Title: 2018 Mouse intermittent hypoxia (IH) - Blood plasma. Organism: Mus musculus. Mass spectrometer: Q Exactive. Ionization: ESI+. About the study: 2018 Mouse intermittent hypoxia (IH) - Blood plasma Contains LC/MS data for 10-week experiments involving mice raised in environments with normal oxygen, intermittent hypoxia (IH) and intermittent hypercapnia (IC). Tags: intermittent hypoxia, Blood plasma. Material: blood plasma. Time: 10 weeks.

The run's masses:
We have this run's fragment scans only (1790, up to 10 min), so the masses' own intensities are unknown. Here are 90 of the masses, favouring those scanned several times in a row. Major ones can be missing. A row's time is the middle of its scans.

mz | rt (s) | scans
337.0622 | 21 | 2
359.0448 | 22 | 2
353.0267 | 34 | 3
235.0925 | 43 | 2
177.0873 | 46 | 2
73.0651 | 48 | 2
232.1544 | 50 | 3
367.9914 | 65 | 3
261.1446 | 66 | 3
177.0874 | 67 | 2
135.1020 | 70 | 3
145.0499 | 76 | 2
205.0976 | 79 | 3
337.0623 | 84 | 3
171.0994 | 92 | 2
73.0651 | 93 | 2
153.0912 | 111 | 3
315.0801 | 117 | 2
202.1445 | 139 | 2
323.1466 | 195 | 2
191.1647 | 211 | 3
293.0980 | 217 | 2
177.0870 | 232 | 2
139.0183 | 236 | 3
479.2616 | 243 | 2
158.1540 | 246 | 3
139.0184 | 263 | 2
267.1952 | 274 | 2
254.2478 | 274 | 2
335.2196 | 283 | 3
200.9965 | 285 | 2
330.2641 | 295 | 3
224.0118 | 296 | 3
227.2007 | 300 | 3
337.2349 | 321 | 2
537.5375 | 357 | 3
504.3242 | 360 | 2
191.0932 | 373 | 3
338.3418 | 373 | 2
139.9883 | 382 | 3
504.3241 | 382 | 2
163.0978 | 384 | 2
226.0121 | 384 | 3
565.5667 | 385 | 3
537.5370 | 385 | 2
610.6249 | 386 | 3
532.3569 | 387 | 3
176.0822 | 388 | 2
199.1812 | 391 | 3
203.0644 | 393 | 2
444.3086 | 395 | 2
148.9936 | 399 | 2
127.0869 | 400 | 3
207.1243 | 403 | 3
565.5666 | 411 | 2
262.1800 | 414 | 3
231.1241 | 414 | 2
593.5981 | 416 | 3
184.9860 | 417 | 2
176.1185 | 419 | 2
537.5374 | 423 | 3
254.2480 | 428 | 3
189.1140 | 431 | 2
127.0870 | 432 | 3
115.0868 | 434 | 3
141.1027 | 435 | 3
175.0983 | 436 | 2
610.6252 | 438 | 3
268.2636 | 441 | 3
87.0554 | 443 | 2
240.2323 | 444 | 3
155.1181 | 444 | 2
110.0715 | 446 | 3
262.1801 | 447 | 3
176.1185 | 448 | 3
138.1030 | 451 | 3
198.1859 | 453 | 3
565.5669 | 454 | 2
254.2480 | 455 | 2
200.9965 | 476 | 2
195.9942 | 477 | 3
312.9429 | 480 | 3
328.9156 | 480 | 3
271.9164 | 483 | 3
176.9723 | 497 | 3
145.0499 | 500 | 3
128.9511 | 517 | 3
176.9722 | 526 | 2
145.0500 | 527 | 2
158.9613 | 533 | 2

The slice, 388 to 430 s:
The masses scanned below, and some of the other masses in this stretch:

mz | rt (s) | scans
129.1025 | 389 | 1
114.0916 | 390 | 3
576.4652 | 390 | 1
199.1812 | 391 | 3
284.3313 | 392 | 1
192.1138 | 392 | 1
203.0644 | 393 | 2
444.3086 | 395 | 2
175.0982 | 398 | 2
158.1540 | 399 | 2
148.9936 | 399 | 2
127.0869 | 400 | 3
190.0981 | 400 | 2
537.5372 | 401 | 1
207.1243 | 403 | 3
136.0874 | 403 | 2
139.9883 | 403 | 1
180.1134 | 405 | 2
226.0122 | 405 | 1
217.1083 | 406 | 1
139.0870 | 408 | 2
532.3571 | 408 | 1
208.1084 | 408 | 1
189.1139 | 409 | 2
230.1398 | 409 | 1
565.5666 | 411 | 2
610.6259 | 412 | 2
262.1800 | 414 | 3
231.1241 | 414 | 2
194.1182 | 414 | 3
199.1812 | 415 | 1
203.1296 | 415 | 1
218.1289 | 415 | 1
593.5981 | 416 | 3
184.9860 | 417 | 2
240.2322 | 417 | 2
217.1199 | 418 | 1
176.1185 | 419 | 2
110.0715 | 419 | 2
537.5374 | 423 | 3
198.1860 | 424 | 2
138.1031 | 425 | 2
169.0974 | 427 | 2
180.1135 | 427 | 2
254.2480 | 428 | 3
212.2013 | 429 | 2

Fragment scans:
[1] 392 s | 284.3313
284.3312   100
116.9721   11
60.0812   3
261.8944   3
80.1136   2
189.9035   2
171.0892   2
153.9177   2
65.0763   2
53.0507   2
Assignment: Tentative composition C19H42N+.

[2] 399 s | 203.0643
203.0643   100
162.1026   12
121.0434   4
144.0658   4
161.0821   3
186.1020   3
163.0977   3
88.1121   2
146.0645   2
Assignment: Not annotated.

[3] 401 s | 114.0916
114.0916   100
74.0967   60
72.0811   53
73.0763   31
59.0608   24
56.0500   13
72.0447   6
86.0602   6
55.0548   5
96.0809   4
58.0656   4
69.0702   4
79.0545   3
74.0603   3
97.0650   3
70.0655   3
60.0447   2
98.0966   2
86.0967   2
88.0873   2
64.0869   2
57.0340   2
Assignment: Likely formula C6H11NO ([M+H]+, ion C6H12NO+). (p = 0.86).
Assigned peaks:
- 55.0548 C4H7+ (loss of C2H5NO)
- 56.0500 C3H6N+ (loss of C3H6O)
- 58.0656 C3H8N+ (loss of C3H4O)
- 69.0702 C5H9+ (loss of CH3NO)
- 70.0655 C4H8N+ (loss of C2H4O)
- 72.0447 C3H6NO+ (loss of C3H6)
- 72.0811 C4H10N+ (loss of C2H2O)
- 74.0603 C3H8NO+ (loss of C3H4)
- 79.0545 C6H7+ (loss of H2O + NH3)
- 86.0602 C4H8NO+ (loss of C2H4)
- 96.0809 C6H10N+ (loss of H2O)
- 97.0650 C6H9O+ (loss of NH3)
- 114.0916 C6H12NO+ (precursor)

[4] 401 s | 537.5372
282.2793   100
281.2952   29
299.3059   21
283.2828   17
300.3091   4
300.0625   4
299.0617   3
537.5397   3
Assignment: Tentatively N-[2-(hexadecanoylamino)ethyl]hexadecanamide, CCCCCCCCCCCCCCCC(=O)NCCNC(=O)CCCCCCCCCCCCCCC or a related isomer (C34H68N2O2, [M+H]+). (p = 0.68).
Assigned peaks:
- 281.2952 C18H37N2+
- 282.2793 C18H36NO+
- 299.3059 C18H39N2O+
- 537.5397 C34H69N2O2+ (precursor)

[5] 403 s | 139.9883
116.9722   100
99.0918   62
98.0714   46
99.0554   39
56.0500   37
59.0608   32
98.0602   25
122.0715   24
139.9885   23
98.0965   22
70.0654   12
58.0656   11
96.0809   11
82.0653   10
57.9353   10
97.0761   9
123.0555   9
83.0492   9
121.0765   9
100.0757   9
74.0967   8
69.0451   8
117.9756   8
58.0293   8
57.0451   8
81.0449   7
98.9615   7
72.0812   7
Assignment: Unknown.

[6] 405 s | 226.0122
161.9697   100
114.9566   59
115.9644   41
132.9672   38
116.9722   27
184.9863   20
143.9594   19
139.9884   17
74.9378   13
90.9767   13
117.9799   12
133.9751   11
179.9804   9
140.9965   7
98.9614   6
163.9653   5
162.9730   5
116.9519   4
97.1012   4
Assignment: Reads as inorganic or metal-containing ion. (p = 0.80)

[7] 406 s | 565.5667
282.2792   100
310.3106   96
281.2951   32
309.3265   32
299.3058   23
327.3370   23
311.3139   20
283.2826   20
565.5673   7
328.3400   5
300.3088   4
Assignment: Likely N-[2-(hexadecanoylamino)ethyl]octadecanamide, CCCCCCCCCCCCCCCCCC(=O)NCCNC(=O)CCCCCCCCCCCCCCC or a close isomer (C36H72N2O2, [M+H]+). (p = 0.73). Likely class: Fatty Acyls.
Assigned peaks:
- 281.2951 C18H37N2+
- 282.2792 C18H36NO+
- 299.3058 C18H39N2O+
- 309.3265 C20H41N2+
- 310.3106 C20H40NO+
- 327.3370 C20H43N2O+
- 565.5673 C36H73N2O2+ (precursor)

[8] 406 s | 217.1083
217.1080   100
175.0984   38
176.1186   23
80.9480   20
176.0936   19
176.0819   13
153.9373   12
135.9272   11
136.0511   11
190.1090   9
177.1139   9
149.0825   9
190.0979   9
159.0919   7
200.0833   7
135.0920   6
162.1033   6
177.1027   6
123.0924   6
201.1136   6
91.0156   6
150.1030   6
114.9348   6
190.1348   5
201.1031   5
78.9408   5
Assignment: Tentative composition C11H13N4O+. Another ion of the same compound would help confirm this.

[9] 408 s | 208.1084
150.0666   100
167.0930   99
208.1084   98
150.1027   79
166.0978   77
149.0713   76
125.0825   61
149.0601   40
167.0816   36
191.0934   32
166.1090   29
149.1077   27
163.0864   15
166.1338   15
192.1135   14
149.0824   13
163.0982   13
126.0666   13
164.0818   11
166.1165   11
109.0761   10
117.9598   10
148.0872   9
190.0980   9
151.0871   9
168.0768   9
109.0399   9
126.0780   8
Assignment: Tentative composition C10H14N3O2+. This scan alone may not settle the call. (p = 0.89).
Assigned peaks:
- 109.0399 C5H5N2O+ (loss of C5H9NO)
- 109.0761 C6H9N2+ (loss of C4H5NO2)
- 126.0666 C5H8N3O+ (loss of C5H6O)
- 148.0872 C8H10N3+ (loss of C2H4O2)
- 149.0601 C9H9O2+ (loss of CH5N3)
- 149.0713 C8H9N2O+ (loss of C2H5NO)
- 149.1077 C9H13N2+ (loss of CHNO2)
- 150.0666 C7H8N3O+ (loss of C3H6O)
- 150.1027 C8H12N3+ (loss of C2H2O2)
- 151.0871 C8H11N2O+ (loss of C2H3NO)
- 163.0864 C9H11N2O+ (loss of CH3NO)
- 164.0818 C8H10N3O+ (loss of C2H4O)
- 166.0978 C8H12N3O+ (loss of C2H2O)
- 167.0816 C8H11N2O2+ (loss of C2H3N)
- 168.0768 C7H10N3O2+ (loss of C3H4)
- 190.0980 C10H12N3O+ (loss of H2O)
- 208.1084 C10H14N3O2+ (precursor)

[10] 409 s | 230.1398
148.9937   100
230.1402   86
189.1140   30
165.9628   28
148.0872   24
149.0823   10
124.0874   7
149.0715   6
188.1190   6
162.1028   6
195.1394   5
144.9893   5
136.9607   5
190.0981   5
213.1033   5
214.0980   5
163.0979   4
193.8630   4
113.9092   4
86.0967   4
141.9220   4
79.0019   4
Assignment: Tentative composition C12H16N5+. Another ion of the same compound would help confirm this.

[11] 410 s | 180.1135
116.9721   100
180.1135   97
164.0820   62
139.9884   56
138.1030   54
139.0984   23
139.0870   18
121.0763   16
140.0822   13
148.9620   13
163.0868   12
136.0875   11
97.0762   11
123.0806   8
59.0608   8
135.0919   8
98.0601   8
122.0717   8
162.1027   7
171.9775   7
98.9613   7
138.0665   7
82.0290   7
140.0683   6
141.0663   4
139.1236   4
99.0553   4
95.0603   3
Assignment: Tentative composition C9H14N3O+. This scan alone may not settle the call. (p = 0.73).
Assigned peaks:
- 59.0608 C2H7N2+
- 82.0290 C4H4NO+ (loss of C5H10N2)
- 97.0762 C5H9N2+ (loss of C4H5NO)
- 98.0601 C5H8NO+ (loss of C4H6N2)
- 121.0763 C7H9N2+ (loss of C2H5NO)
- 122.0717 C6H8N3+ (loss of C3H6O)
- 123.0806 C8H11O+ (loss of CH3N3)
- 135.0919 C8H11N2+ (loss of CH3NO)
- 136.0875 C7H10N3+ (loss of C2H4O)
- 138.0665 C6H8N3O+ (loss of C3H6)
- 138.1030 C7H12N3+ (loss of C2H2O)
- 139.0870 C7H11N2O+ (loss of C2H3N)
- 140.0822 C6H10N3O+ (loss of C3H4)
- 162.1027 C9H12N3+ (loss of H2O)
- 163.0868 C9H11N2O+ (loss of NH3)
- 164.0820 C8H10N3O+ (loss of CH4)
- 180.1135 C9H14N3O+ (precursor)

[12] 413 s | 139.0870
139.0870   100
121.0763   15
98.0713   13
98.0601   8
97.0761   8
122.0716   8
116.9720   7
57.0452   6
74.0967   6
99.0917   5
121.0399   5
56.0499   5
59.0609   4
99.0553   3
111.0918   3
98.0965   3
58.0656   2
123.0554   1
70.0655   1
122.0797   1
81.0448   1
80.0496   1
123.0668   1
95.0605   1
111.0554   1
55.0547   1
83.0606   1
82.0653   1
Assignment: Tentative composition C7H11N2O+. (p = 0.81).
Assigned peaks:
- 55.0547 C4H7+ (loss of C3H4N2O)
- 56.0499 C3H6N+ (loss of C4H5NO)
- 57.0452 C2H5N2+ (loss of C5H6O)
- 58.0656 C3H8N+ (loss of C4H3NO)
- 59.0609 C2H7N2+ (loss of C5H4O)
- 70.0655 C4H8N+ (loss of C3H3NO)
- 80.0496 C5H6N+ (loss of C2H5NO)
- 81.0448 C4H5N2+ (loss of C3H6O)
- 82.0653 C5H8N+ (loss of C2H3NO)
- 83.0606 C4H7N2+ (loss of C3H4O)
- 95.0605 C5H7N2+ (loss of C2H4O)
- 97.0761 C5H9N2+ (loss of C2H2O)
- 98.0601 C5H8NO+ (loss of C2H3N)
- 99.0553 C4H7N2O+ (loss of C3H4)
- 111.0554 C5H7N2O+ (loss of C2H4)
- 111.0918 C6H11N2+ (loss of CO)
- 121.0763 C7H9N2+ (loss of H2O)
- 123.0554 C6H7N2O+ (loss of CH4)
- 139.0870 C7H11N2O+ (precursor)

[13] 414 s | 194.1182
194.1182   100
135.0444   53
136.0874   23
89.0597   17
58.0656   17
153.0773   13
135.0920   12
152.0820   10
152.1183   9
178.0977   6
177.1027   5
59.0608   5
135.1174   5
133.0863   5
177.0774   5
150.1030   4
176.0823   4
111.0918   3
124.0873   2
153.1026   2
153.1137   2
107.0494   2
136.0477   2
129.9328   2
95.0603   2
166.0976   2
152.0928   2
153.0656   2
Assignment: Likely formula C11H15NO2 ([M+H]+, ion C11H16NO2+). This scan alone may not settle the call. (p = 0.73).
Assigned peaks:
- 58.0656 C3H8N+
- 135.0444 C8H7O2+ (loss of C3H9N)
- 135.1174 C10H15+ (loss of CHNO2)
- 194.1182 C11H16NO2+ (precursor)

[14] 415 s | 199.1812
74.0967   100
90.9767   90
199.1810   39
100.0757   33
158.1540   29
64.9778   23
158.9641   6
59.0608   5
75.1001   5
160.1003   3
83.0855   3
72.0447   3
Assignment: Tentative composition C11H23N2O+. (p = 0.61).
Assigned peaks:
- 59.0608 C2H7N2+
- 74.0967 C4H12N+
- 100.0757 C5H10NO+ (loss of C6H13N)
- 158.1540 C9H20NO+ (loss of C2H3N)
- 199.1810 C11H23N2O+ (precursor)
Ranked candidates for C11H22N2O [M+H]+:
- 3-cyclohexyl-1,1-diethylurea, CCN(CC)C(=O)NC1CCCCC1, p=49%
- none of these, p=51%

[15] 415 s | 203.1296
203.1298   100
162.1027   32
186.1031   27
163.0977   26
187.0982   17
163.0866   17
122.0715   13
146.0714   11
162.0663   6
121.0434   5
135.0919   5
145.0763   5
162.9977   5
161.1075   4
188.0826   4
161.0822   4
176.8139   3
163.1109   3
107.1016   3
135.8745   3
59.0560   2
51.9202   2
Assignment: Tentative composition C11H15N4+. This scan alone may not settle the call. (p = 0.79).
Assigned peaks:
- 122.0715 C6H8N3+ (loss of C5H7N)
- 135.0919 C8H11N2+ (loss of C3H4N2)
- 145.0763 C9H9N2+ (loss of C2H6N2)
- 146.0714 C8H8N3+ (loss of C3H7N)
- 161.0822 C8H9N4+ (loss of C3H6)
- 161.1075 C10H13N2+ (loss of CH2N2)
- 162.1027 C9H12N3+ (loss of C2H3N)
- 163.0977 C8H11N4+ (loss of C3H4)
- 163.1109 C9H13N3+•
- 186.1031 C11H12N3+ (loss of NH3)
- 187.0982 C10H11N4+ (loss of CH4)
- 203.1298 C11H15N4+ (precursor)

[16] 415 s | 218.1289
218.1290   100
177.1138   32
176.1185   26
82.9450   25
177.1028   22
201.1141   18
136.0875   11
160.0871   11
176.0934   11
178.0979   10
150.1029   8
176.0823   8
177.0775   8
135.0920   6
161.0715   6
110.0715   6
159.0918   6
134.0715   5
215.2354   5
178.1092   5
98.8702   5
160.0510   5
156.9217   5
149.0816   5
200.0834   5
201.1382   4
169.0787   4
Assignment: Mass differences fit C2H2O to 176.1185, C3H6 to 176.0823. By mass alone: 160.0871 C9H10N3+, 159.0918 C10H11N2+, 150.1029 C8H12N3+, 136.0875 C7H10N3+, 135.0920 C8H11N2+, 134.0715 C7H8N3+, 110.0715 C5H8N3+. Possible markers: 159.0918 (tryptophan immonium), 110.0715 (histidine immonium).

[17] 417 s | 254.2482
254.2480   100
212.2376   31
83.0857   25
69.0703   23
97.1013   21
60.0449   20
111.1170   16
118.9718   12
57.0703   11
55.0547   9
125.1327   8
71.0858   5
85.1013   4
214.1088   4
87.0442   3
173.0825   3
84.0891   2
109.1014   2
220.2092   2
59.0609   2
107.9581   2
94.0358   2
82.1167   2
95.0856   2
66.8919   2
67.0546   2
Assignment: Likely formula C16H31NO ([M+H]+, ion C16H32NO+). (p = 0.79).
Assigned peaks:
- 55.0547 C4H7+
- 57.0703 C4H9+
- 60.0449 C2H6NO+
- 67.0546 C5H7+
- 69.0703 C5H9+
- 71.0858 C5H11+
- 83.0857 C6H11+
- 85.1013 C6H13+
- 95.0856 C7H11+
- 97.1013 C7H13+
- 109.1014 C8H13+
- 111.1170 C8H15+
- 125.1327 C9H17+
- 212.2376 C14H30N+ (loss of C2H2O)
- 254.2480 C16H32NO+ (precursor)

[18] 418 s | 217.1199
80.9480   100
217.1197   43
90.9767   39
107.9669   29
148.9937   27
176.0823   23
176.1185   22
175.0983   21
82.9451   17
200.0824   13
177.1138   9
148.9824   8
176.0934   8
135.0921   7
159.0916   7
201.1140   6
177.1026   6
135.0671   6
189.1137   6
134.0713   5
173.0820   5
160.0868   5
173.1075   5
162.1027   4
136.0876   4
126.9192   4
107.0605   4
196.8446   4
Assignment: Tentative composition C10H13N6+. This spectrum alone may not be enough to confirm it. Some main peaks are unassigned, so the spectrum may be mixed.

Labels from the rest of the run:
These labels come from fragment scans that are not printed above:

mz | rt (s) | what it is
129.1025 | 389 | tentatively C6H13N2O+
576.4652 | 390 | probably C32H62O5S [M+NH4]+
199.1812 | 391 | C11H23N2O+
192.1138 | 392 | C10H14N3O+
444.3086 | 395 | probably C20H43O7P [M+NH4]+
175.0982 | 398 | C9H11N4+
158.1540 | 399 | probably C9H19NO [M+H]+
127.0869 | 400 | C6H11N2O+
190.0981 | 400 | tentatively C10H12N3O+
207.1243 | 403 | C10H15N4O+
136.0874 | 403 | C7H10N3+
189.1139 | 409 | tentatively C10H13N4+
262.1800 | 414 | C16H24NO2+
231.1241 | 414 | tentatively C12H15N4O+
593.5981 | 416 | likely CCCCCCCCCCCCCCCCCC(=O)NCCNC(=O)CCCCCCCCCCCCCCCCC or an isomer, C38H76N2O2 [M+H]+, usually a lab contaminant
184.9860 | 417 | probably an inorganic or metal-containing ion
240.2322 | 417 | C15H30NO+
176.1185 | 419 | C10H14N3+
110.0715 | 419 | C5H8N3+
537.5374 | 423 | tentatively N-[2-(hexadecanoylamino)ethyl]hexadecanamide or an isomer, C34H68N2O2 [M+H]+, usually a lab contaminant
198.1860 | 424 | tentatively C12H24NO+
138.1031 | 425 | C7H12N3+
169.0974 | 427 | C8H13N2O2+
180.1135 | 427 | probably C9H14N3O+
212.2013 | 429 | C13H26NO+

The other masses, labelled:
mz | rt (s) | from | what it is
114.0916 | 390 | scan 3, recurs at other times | probably C6H11NO [M+H]+ (perhaps background, or a peak's tail)
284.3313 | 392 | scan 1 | tentatively C19H42N+
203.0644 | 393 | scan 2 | no label
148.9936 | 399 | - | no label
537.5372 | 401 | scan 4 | tentatively N-[2-(hexadecanoylamino)ethyl]hexadecanamide or an isomer, C34H68N2O2 [M+H]+, usually a lab contaminant
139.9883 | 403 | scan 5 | no label
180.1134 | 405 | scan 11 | tentatively C9H14N3O+
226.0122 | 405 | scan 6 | probably an inorganic or metal-containing ion
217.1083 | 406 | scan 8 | tentatively C11H13N4O+
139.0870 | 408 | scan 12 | tentatively C7H11N2O+
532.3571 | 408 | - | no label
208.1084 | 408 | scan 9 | tentatively C10H14N3O2+
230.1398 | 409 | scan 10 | tentatively C12H16N5+
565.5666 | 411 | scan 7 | likely N-[2-(hexadecanoylamino)ethyl]octadecanamide or an isomer, C36H72N2O2 [M+H]+, usually a lab contaminant
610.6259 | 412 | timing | probably [M+NH4]+ of the molecule that gives 593.5981 (C38H76N2O2), usually a lab contaminant
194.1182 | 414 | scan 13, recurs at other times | probably C11H15NO2 [M+H]+ (perhaps background, or a peak's tail)
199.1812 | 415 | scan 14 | tentatively C11H23N2O+
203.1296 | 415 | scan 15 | tentatively C11H15N4+
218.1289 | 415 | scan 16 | no label
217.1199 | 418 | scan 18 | tentatively C10H13N6+ (the spectrum may be mixed)
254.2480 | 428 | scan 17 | probably C16H31NO [M+H]+

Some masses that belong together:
- At 416 s, 2 masses probably come from one molecule, likely CCCCCCCCCCCCCCCCCC(=O)NCCNC(=O)CCCCCCCCCCCCCCCCC or an isomer (C38H76N2O2), usually a lab contaminant: 593.5981 [M+H]+ and 610.6259 [M+NH4]+.